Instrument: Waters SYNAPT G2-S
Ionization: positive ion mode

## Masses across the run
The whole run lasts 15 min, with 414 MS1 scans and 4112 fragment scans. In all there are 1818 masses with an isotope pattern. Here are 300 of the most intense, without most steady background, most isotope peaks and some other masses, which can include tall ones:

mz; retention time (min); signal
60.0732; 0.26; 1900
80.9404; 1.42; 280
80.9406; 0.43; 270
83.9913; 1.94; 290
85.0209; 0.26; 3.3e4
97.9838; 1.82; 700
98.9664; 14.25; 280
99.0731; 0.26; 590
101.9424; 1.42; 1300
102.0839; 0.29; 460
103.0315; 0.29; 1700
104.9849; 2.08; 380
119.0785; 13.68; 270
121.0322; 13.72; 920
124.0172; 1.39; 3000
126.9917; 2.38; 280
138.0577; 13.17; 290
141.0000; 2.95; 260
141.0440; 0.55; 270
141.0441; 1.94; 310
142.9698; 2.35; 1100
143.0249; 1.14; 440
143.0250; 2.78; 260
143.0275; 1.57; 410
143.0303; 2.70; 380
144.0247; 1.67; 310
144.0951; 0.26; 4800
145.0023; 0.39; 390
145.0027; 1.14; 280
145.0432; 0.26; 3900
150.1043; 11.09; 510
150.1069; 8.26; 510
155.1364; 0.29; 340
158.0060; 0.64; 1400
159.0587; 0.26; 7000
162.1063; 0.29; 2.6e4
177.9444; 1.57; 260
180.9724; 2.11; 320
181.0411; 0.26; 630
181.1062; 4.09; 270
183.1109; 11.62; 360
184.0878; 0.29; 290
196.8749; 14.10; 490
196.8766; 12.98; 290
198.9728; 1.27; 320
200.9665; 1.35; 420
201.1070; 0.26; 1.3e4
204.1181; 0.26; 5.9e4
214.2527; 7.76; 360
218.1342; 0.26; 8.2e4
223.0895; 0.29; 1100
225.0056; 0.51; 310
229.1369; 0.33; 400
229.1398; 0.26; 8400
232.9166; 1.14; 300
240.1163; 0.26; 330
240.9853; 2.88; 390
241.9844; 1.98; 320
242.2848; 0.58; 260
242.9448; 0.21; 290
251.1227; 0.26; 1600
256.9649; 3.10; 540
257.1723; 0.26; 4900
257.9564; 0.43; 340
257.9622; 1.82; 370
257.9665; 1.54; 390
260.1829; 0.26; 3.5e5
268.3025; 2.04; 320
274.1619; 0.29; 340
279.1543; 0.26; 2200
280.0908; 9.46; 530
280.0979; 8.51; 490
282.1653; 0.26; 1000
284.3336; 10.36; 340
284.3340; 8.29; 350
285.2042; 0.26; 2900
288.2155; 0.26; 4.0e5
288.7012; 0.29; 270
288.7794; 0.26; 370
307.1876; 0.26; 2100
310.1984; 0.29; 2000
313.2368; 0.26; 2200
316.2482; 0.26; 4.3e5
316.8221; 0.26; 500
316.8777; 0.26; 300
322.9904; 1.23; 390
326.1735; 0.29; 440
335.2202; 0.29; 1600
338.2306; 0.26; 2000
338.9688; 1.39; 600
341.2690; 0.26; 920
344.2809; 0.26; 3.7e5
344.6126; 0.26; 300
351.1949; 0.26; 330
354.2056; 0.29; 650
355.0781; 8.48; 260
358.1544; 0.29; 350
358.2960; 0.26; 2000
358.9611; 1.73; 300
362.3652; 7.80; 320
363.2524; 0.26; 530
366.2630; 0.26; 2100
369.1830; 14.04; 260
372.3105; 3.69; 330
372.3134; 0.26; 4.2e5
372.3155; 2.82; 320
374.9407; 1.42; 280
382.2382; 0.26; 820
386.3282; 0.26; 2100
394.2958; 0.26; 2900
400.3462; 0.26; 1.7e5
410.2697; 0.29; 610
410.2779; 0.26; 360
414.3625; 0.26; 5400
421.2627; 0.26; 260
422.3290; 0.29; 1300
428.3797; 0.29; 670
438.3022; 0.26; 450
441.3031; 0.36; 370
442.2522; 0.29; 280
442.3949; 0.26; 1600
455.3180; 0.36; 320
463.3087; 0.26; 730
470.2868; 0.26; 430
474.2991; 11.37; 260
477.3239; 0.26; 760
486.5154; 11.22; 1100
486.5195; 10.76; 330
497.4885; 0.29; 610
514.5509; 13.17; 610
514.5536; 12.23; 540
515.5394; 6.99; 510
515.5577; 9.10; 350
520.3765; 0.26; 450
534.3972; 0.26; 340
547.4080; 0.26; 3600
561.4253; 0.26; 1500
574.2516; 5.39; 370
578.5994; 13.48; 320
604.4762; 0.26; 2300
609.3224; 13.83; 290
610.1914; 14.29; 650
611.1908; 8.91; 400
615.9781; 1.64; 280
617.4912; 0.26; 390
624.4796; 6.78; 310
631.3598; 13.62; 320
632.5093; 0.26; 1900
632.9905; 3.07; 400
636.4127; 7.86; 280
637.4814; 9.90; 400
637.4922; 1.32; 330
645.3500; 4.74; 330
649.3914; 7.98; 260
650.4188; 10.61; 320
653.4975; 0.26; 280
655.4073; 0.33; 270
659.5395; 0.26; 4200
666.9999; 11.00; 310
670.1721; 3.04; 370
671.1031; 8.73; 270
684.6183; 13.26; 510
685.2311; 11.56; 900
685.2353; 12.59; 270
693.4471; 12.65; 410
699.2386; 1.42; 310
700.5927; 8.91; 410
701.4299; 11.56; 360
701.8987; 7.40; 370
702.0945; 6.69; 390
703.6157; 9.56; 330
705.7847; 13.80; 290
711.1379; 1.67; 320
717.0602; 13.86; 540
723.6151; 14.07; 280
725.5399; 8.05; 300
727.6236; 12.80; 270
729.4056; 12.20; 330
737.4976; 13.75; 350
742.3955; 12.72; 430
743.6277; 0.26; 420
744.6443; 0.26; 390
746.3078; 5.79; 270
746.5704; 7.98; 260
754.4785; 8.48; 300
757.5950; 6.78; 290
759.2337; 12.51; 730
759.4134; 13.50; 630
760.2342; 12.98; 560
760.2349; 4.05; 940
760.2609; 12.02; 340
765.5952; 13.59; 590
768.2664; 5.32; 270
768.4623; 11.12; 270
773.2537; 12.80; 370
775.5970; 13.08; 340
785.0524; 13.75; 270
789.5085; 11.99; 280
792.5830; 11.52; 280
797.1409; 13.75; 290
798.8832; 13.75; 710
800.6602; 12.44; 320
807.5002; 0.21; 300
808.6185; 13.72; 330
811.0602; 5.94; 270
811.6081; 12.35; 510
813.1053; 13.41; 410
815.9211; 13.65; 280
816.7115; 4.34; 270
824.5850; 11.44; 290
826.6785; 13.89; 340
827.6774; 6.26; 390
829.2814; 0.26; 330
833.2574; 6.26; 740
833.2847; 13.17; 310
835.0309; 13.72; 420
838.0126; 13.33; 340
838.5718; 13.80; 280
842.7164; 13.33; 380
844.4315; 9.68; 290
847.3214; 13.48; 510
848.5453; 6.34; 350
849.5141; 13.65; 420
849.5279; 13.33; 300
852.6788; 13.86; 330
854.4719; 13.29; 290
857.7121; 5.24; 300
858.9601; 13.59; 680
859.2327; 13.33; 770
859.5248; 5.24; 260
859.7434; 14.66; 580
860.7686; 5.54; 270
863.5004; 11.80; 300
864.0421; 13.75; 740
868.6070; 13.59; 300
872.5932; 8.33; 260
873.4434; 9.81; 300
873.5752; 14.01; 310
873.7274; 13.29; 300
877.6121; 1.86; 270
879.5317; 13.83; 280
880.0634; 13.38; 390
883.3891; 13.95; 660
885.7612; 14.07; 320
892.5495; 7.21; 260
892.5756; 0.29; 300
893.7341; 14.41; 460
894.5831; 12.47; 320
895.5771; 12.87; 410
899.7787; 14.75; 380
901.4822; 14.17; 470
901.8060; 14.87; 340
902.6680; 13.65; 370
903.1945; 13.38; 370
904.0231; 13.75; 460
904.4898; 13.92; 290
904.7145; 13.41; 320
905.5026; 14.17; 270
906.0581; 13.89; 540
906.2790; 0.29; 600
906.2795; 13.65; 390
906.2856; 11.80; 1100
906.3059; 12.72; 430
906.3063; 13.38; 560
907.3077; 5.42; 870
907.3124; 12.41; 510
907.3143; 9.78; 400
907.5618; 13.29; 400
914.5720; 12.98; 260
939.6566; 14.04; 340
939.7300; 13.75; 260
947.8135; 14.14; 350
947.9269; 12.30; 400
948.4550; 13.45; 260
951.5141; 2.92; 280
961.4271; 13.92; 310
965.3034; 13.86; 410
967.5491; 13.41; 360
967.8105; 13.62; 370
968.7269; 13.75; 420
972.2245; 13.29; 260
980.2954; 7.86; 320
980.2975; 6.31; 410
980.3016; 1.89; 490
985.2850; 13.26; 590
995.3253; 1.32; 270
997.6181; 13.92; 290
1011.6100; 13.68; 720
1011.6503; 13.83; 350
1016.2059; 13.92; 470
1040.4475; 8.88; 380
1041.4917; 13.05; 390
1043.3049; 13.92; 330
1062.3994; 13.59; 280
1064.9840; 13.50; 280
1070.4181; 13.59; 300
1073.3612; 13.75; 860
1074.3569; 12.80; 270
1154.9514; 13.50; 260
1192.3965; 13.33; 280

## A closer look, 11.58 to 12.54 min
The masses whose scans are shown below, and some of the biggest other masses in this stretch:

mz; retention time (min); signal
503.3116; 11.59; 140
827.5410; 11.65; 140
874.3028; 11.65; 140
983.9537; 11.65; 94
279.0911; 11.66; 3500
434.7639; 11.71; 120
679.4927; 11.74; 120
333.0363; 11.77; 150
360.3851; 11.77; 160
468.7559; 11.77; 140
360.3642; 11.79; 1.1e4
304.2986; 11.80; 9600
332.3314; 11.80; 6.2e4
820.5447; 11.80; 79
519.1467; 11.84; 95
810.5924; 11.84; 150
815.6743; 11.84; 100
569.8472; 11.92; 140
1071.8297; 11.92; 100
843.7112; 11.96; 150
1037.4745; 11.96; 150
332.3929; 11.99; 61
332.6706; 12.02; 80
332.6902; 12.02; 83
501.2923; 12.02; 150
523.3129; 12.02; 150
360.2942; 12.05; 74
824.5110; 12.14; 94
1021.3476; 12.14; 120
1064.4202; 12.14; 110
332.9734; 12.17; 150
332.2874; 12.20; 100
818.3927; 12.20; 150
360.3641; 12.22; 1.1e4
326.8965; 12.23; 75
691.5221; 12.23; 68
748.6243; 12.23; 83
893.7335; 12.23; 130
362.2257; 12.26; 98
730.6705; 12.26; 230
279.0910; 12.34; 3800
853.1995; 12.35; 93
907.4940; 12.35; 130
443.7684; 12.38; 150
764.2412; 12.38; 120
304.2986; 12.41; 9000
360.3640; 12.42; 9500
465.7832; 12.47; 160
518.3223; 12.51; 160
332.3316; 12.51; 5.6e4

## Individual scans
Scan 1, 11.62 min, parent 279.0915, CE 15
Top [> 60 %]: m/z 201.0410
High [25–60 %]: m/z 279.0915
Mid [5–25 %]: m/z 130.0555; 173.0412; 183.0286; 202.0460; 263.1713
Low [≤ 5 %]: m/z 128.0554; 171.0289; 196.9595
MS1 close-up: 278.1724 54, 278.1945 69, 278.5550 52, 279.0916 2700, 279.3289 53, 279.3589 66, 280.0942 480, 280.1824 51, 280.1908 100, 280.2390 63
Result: Likely Triphenylphosphine oxide, O=P(c1ccccc1)(c1ccccc1)c1ccccc1 (C18H15OP, [M+H]+). Some main peaks are unassigned, so the spectrum may be mixed.

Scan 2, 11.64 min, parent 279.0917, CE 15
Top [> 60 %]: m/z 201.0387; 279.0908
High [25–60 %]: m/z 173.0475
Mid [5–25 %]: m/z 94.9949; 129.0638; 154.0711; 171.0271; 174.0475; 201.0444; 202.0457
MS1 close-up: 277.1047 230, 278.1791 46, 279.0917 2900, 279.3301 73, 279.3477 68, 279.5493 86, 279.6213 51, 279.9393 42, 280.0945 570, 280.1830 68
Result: Composition C18H16OP+; not identified further. Some main peaks are unassigned, so the spectrum may be mixed.

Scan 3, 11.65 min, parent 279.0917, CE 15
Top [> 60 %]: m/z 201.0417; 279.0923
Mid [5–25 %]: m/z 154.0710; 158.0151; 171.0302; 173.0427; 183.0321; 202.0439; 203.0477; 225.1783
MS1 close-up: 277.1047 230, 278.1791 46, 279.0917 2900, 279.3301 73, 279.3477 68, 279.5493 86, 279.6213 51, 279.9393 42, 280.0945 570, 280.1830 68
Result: Likely Triphenylphosphine oxide, O=P(c1ccccc1)(c1ccccc1)c1ccccc1 (C18H15OP, [M+H]+). Some main peaks are unassigned, so the spectrum may be mixed.

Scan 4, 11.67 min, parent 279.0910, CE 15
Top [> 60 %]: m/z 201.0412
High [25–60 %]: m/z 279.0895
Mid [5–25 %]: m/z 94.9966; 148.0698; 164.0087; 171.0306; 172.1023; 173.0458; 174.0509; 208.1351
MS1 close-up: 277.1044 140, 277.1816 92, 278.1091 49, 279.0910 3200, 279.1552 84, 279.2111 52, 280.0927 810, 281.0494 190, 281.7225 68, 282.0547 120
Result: Tentatively Triphenylphosphine oxide, O=P(c1ccccc1)(c1ccccc1)c1ccccc1 (C18H15OP, [M+H]+). Some main peaks are unassigned, so the spectrum may be mixed.

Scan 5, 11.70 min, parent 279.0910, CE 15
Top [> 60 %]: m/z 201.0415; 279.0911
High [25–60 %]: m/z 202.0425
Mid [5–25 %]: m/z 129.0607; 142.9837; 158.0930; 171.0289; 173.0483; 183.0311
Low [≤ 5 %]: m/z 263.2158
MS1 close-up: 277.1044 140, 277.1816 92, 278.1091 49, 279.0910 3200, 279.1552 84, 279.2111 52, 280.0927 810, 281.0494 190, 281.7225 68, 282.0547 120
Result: Likely Triphenylphosphine oxide, O=P(c1ccccc1)(c1ccccc1)c1ccccc1 (C18H15OP, [M+H]+). Some main peaks are unassigned, so the spectrum may be mixed.

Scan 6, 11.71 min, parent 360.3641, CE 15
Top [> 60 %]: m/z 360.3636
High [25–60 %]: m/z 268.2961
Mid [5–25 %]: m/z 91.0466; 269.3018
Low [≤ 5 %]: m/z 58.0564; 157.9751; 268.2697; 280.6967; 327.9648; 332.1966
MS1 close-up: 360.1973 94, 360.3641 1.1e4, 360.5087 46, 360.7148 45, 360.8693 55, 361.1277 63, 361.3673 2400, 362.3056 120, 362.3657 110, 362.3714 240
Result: [M]+ of C25H46N; a weak lead is Cetalkonium, CCCCCCCCCCCCCCCC[N+](C)(C)Cc1ccccc1 or something close to it. A better scan would help confirm this. Confidence 0.58.
Peaks: 268.2961 = C18H38N+ (C7H8 lost); 360.3636 = precursor

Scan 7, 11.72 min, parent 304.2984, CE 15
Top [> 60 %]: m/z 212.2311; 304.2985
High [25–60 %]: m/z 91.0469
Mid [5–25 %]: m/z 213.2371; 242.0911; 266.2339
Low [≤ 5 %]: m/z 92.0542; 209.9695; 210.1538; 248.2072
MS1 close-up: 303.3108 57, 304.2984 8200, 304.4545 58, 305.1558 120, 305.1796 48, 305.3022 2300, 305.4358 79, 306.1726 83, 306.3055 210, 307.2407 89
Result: Composition C21H38N+; not identified further. A better scan would help confirm this. Some main peaks are unassigned, so the spectrum may be mixed.

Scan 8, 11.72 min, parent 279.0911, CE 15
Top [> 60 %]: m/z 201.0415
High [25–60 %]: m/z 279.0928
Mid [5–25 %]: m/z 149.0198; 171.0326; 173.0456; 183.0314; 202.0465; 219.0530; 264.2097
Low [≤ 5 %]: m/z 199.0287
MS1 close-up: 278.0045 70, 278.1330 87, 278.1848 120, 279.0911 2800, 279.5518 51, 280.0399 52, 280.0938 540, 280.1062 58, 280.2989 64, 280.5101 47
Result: Best ion formula, uncertain: C18H16OP+. A better scan would help confirm this. Some main peaks are unassigned, so the spectrum may be mixed.

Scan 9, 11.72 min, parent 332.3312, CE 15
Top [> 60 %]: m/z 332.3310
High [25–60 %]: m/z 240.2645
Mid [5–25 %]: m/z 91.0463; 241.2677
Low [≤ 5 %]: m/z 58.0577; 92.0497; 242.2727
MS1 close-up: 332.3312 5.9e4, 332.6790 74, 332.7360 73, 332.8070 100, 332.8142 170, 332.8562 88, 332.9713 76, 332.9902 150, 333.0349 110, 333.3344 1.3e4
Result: Composition C23H42N+; not identified further. A better scan would help confirm this.

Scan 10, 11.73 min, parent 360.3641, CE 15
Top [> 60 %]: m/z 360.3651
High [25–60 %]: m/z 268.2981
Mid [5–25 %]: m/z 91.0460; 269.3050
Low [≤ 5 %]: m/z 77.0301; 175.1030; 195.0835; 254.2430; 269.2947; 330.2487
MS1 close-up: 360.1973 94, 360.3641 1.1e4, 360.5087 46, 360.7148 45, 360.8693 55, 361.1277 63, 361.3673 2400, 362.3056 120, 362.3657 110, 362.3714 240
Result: [M]+ of C25H46N; a weak lead is Cetalkonium, CCCCCCCCCCCCCCCC[N+](C)(C)Cc1ccccc1 or something close to it. A better scan would help confirm this. Confidence 0.58.
Peaks: 268.2981 = C18H38N+ (C7H8 lost); 360.3651 = precursor

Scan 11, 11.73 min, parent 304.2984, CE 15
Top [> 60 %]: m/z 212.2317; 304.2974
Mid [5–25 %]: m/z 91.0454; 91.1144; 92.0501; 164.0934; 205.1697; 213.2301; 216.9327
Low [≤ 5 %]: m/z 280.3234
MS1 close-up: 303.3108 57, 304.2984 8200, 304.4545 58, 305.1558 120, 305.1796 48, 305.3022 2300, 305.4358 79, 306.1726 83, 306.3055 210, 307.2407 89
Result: Composition C21H38N+; not identified further. A better scan would help confirm this.

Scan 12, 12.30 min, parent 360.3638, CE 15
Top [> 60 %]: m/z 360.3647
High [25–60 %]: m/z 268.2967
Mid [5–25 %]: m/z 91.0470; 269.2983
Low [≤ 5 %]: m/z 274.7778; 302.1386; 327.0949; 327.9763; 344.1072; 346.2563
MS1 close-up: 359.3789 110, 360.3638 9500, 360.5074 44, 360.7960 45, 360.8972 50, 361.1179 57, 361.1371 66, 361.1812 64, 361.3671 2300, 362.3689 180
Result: [M]+ of C25H46N; a weak lead is Cetalkonium, CCCCCCCCCCCCCCCC[N+](C)(C)Cc1ccccc1 or something close to it. Confidence 0.58. Class: Benzene and substituted derivatives. A better scan would help confirm this.
Peaks: 268.2967 = C18H38N+ (C7H8 lost); 360.3647 = precursor

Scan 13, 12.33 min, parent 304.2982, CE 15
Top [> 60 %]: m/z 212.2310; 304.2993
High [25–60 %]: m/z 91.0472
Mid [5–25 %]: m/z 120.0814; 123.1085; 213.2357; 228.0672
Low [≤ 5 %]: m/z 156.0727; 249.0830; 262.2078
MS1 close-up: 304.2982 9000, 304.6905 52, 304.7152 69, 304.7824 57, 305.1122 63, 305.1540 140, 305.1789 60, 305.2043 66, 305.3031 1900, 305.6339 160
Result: Composition C21H38N+; not identified further. A better scan would help confirm this. Some main peaks are unassigned, so the spectrum may be mixed.

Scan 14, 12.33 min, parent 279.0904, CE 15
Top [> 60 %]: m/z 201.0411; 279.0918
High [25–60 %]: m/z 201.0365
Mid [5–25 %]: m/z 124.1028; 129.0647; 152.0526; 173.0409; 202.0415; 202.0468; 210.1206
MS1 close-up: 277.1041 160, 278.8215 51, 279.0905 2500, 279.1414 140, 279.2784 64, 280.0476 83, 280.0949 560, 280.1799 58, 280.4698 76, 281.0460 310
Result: Composition C18H16OP+; not identified further. Some main peaks are unassigned, so the spectrum may be mixed.

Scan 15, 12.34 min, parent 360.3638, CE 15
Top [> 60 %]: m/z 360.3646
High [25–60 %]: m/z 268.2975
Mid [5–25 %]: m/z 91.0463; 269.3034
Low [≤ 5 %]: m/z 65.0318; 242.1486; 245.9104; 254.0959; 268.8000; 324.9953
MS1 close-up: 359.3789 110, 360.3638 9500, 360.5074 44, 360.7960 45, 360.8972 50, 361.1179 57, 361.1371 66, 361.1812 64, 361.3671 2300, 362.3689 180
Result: [M]+ of C25H46N; a weak lead is Cetalkonium, CCCCCCCCCCCCCCCC[N+](C)(C)Cc1ccccc1 or something close to it. Confidence 0.58. Class: Benzene and substituted derivatives. A better scan would help confirm this.
Peaks: 268.2975 = C18H38N+ (C7H8 lost); 360.3646 = precursor

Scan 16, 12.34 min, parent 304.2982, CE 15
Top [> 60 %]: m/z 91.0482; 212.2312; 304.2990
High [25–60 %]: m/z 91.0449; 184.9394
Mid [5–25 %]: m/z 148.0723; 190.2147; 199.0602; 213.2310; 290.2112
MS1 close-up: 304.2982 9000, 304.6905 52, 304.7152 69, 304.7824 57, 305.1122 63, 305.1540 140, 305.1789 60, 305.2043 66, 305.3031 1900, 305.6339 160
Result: Composition C21H38N+; not identified further. A better scan would help confirm this. Some main peaks are unassigned, so the spectrum may be mixed.

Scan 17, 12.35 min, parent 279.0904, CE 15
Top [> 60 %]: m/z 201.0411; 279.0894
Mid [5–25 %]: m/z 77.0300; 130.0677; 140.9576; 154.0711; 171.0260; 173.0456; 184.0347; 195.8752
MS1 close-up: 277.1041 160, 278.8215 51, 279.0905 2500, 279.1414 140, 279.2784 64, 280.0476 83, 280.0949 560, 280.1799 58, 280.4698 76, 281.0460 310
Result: Likely Triphenylphosphine oxide, O=P(c1ccccc1)(c1ccccc1)c1ccccc1 (C18H15OP, [M+H]+). Some main peaks are unassigned, so the spectrum may be mixed.

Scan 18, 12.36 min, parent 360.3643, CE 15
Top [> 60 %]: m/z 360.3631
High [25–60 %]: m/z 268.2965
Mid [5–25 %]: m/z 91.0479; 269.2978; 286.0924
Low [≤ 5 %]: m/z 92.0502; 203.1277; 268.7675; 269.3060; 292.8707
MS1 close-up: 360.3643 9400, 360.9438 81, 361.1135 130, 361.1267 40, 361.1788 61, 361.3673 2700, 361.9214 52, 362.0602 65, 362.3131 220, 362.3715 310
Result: [M]+ of C25H46N; a weak lead is Cetalkonium, CCCCCCCCCCCCCCCC[N+](C)(C)Cc1ccccc1 or something close to it. Confidence 0.64.
Peaks: 268.2965 = C18H38N+ (C7H8 lost); 360.3631 = precursor

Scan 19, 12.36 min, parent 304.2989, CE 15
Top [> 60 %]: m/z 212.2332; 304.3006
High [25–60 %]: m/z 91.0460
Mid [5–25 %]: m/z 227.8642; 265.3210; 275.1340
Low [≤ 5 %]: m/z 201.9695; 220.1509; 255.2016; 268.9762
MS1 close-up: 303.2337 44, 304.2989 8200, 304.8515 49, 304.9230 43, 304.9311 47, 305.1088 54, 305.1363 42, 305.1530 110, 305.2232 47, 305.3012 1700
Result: Composition C21H38N+; not identified further. A better scan would help confirm this. Some main peaks are unassigned, so the spectrum may be mixed.

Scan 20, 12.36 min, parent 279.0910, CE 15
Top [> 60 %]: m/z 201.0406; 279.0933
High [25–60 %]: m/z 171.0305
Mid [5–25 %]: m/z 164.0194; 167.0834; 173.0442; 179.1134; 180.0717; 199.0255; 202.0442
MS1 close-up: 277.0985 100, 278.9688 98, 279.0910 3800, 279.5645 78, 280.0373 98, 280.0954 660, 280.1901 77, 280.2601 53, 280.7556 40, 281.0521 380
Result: Likely Triphenylphosphine oxide, O=P(c1ccccc1)(c1ccccc1)c1ccccc1 (C18H15OP, [M+H]+). Some main peaks are unassigned, so the spectrum may be mixed.

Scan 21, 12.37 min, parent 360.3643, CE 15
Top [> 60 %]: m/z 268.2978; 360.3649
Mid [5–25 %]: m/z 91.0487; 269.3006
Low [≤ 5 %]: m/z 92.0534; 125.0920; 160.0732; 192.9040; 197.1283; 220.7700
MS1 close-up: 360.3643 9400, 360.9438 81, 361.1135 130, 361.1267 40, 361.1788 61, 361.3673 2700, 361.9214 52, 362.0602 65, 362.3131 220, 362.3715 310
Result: [M]+ of C25H46N; a weak lead is Cetalkonium, CCCCCCCCCCCCCCCC[N+](C)(C)Cc1ccccc1 or something close to it. Confidence 0.58. Class: Benzene and substituted derivatives. A better scan would help confirm this.
Peaks: 268.2978 = C18H38N+ (C7H8 lost); 360.3649 = precursor

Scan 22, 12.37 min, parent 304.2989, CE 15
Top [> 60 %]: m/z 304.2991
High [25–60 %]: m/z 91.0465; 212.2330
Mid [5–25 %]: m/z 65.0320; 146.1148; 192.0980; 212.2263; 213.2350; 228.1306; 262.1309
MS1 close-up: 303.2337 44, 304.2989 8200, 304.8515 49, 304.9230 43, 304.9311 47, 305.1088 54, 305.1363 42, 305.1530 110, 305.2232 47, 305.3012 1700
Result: Best ion formula, uncertain: C21H38N+. Some main peaks are unassigned, so the spectrum may be mixed.

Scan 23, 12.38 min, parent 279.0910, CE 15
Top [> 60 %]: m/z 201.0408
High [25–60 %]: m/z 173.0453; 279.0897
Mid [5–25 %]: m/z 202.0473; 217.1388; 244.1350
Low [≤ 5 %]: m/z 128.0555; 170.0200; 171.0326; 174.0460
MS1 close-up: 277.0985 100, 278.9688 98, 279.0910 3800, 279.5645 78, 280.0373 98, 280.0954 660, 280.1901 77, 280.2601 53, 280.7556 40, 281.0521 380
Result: Composition C18H16OP+; not identified further. A better scan would help confirm this. Some main peaks are unassigned, so the spectrum may be mixed.

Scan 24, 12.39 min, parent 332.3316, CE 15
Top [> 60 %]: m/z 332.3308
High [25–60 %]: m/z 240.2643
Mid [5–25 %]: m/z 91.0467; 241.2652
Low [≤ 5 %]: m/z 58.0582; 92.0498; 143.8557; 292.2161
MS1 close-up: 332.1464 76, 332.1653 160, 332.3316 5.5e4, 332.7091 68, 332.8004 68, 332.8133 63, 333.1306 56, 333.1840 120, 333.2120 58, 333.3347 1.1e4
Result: Best ion formula, uncertain: C23H42N+. A better scan would help confirm this.

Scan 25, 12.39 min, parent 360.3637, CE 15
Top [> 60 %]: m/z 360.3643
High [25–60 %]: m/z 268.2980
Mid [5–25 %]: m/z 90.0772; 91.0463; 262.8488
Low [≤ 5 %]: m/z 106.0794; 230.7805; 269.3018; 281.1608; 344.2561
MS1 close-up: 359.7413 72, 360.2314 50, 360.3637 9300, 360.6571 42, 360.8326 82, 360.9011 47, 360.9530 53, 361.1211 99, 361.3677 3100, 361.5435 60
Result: [M]+ of C25H46N; a weak lead is Cetalkonium, CCCCCCCCCCCCCCCC[N+](C)(C)Cc1ccccc1 or something close to it. Confidence 0.67.
Structure candidates for C25H46N [M]+, most likely first: 0.44 Cetalkonium, CCCCCCCCCCCCCCCC[N+](C)(C)Cc1ccccc1; 0.56 none of these
Peaks: 268.2980 = C18H38N+ (C7H8 lost); 360.3643 = precursor

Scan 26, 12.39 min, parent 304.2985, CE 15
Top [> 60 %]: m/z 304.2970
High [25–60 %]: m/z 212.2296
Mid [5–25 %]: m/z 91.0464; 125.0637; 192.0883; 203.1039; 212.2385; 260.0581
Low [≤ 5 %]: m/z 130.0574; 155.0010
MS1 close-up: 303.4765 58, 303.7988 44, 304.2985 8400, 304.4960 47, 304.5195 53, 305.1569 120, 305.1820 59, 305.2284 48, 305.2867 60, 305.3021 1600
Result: Composition C21H38N+; not identified further. A better scan would help confirm this.

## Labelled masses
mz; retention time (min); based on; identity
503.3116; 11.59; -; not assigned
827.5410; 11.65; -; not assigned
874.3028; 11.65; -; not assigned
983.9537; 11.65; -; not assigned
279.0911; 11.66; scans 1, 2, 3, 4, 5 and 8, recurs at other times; likely Triphenylphosphine oxide, C18H15OP [M+H]+ (the spectrum may be mixed), usually a lab contaminant (perhaps background, or a peak's tail)
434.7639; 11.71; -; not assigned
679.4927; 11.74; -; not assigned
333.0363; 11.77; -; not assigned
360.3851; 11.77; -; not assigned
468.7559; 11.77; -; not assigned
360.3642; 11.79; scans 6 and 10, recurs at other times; tentatively Cetalkonium or an isomer, C25H46N [M]+, usually a lab contaminant (perhaps background, or a peak's tail)
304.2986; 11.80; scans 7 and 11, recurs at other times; probably C21H38N+ (the spectrum may be mixed) (perhaps background, or a peak's tail)
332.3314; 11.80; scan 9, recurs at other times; probably C23H42N+ (perhaps background, or a peak's tail)
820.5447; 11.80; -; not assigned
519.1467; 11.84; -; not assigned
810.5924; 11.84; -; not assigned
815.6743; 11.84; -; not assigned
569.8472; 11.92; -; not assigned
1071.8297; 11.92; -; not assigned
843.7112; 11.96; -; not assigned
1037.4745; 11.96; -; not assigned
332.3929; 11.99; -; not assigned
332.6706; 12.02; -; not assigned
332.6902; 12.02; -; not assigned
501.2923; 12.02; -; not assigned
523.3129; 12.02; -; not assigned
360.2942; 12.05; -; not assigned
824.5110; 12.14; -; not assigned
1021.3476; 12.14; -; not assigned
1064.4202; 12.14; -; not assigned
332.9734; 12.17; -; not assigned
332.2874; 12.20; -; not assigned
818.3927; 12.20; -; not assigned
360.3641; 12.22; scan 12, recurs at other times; tentatively Cetalkonium or an isomer, C25H46N [M]+, usually a lab contaminant (perhaps background, or a peak's tail)
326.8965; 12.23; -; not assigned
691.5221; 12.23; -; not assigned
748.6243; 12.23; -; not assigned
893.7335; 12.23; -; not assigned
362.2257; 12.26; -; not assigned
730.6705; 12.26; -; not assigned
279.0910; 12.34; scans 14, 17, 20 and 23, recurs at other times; likely Triphenylphosphine oxide, C18H15OP [M+H]+ (the spectrum may be mixed), usually a lab contaminant (perhaps background, or a peak's tail)
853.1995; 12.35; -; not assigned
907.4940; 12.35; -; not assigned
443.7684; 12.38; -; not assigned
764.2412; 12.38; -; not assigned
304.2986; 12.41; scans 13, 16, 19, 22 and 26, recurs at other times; probably C21H38N+ (the spectrum may be mixed) (perhaps background, or a peak's tail)
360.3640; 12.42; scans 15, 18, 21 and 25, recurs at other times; tentatively Cetalkonium or an isomer, C25H46N [M]+, usually a lab contaminant (perhaps background, or a peak's tail)
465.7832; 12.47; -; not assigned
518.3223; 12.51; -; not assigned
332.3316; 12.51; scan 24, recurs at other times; tentatively C23H42N+ (perhaps background, or a peak's tail)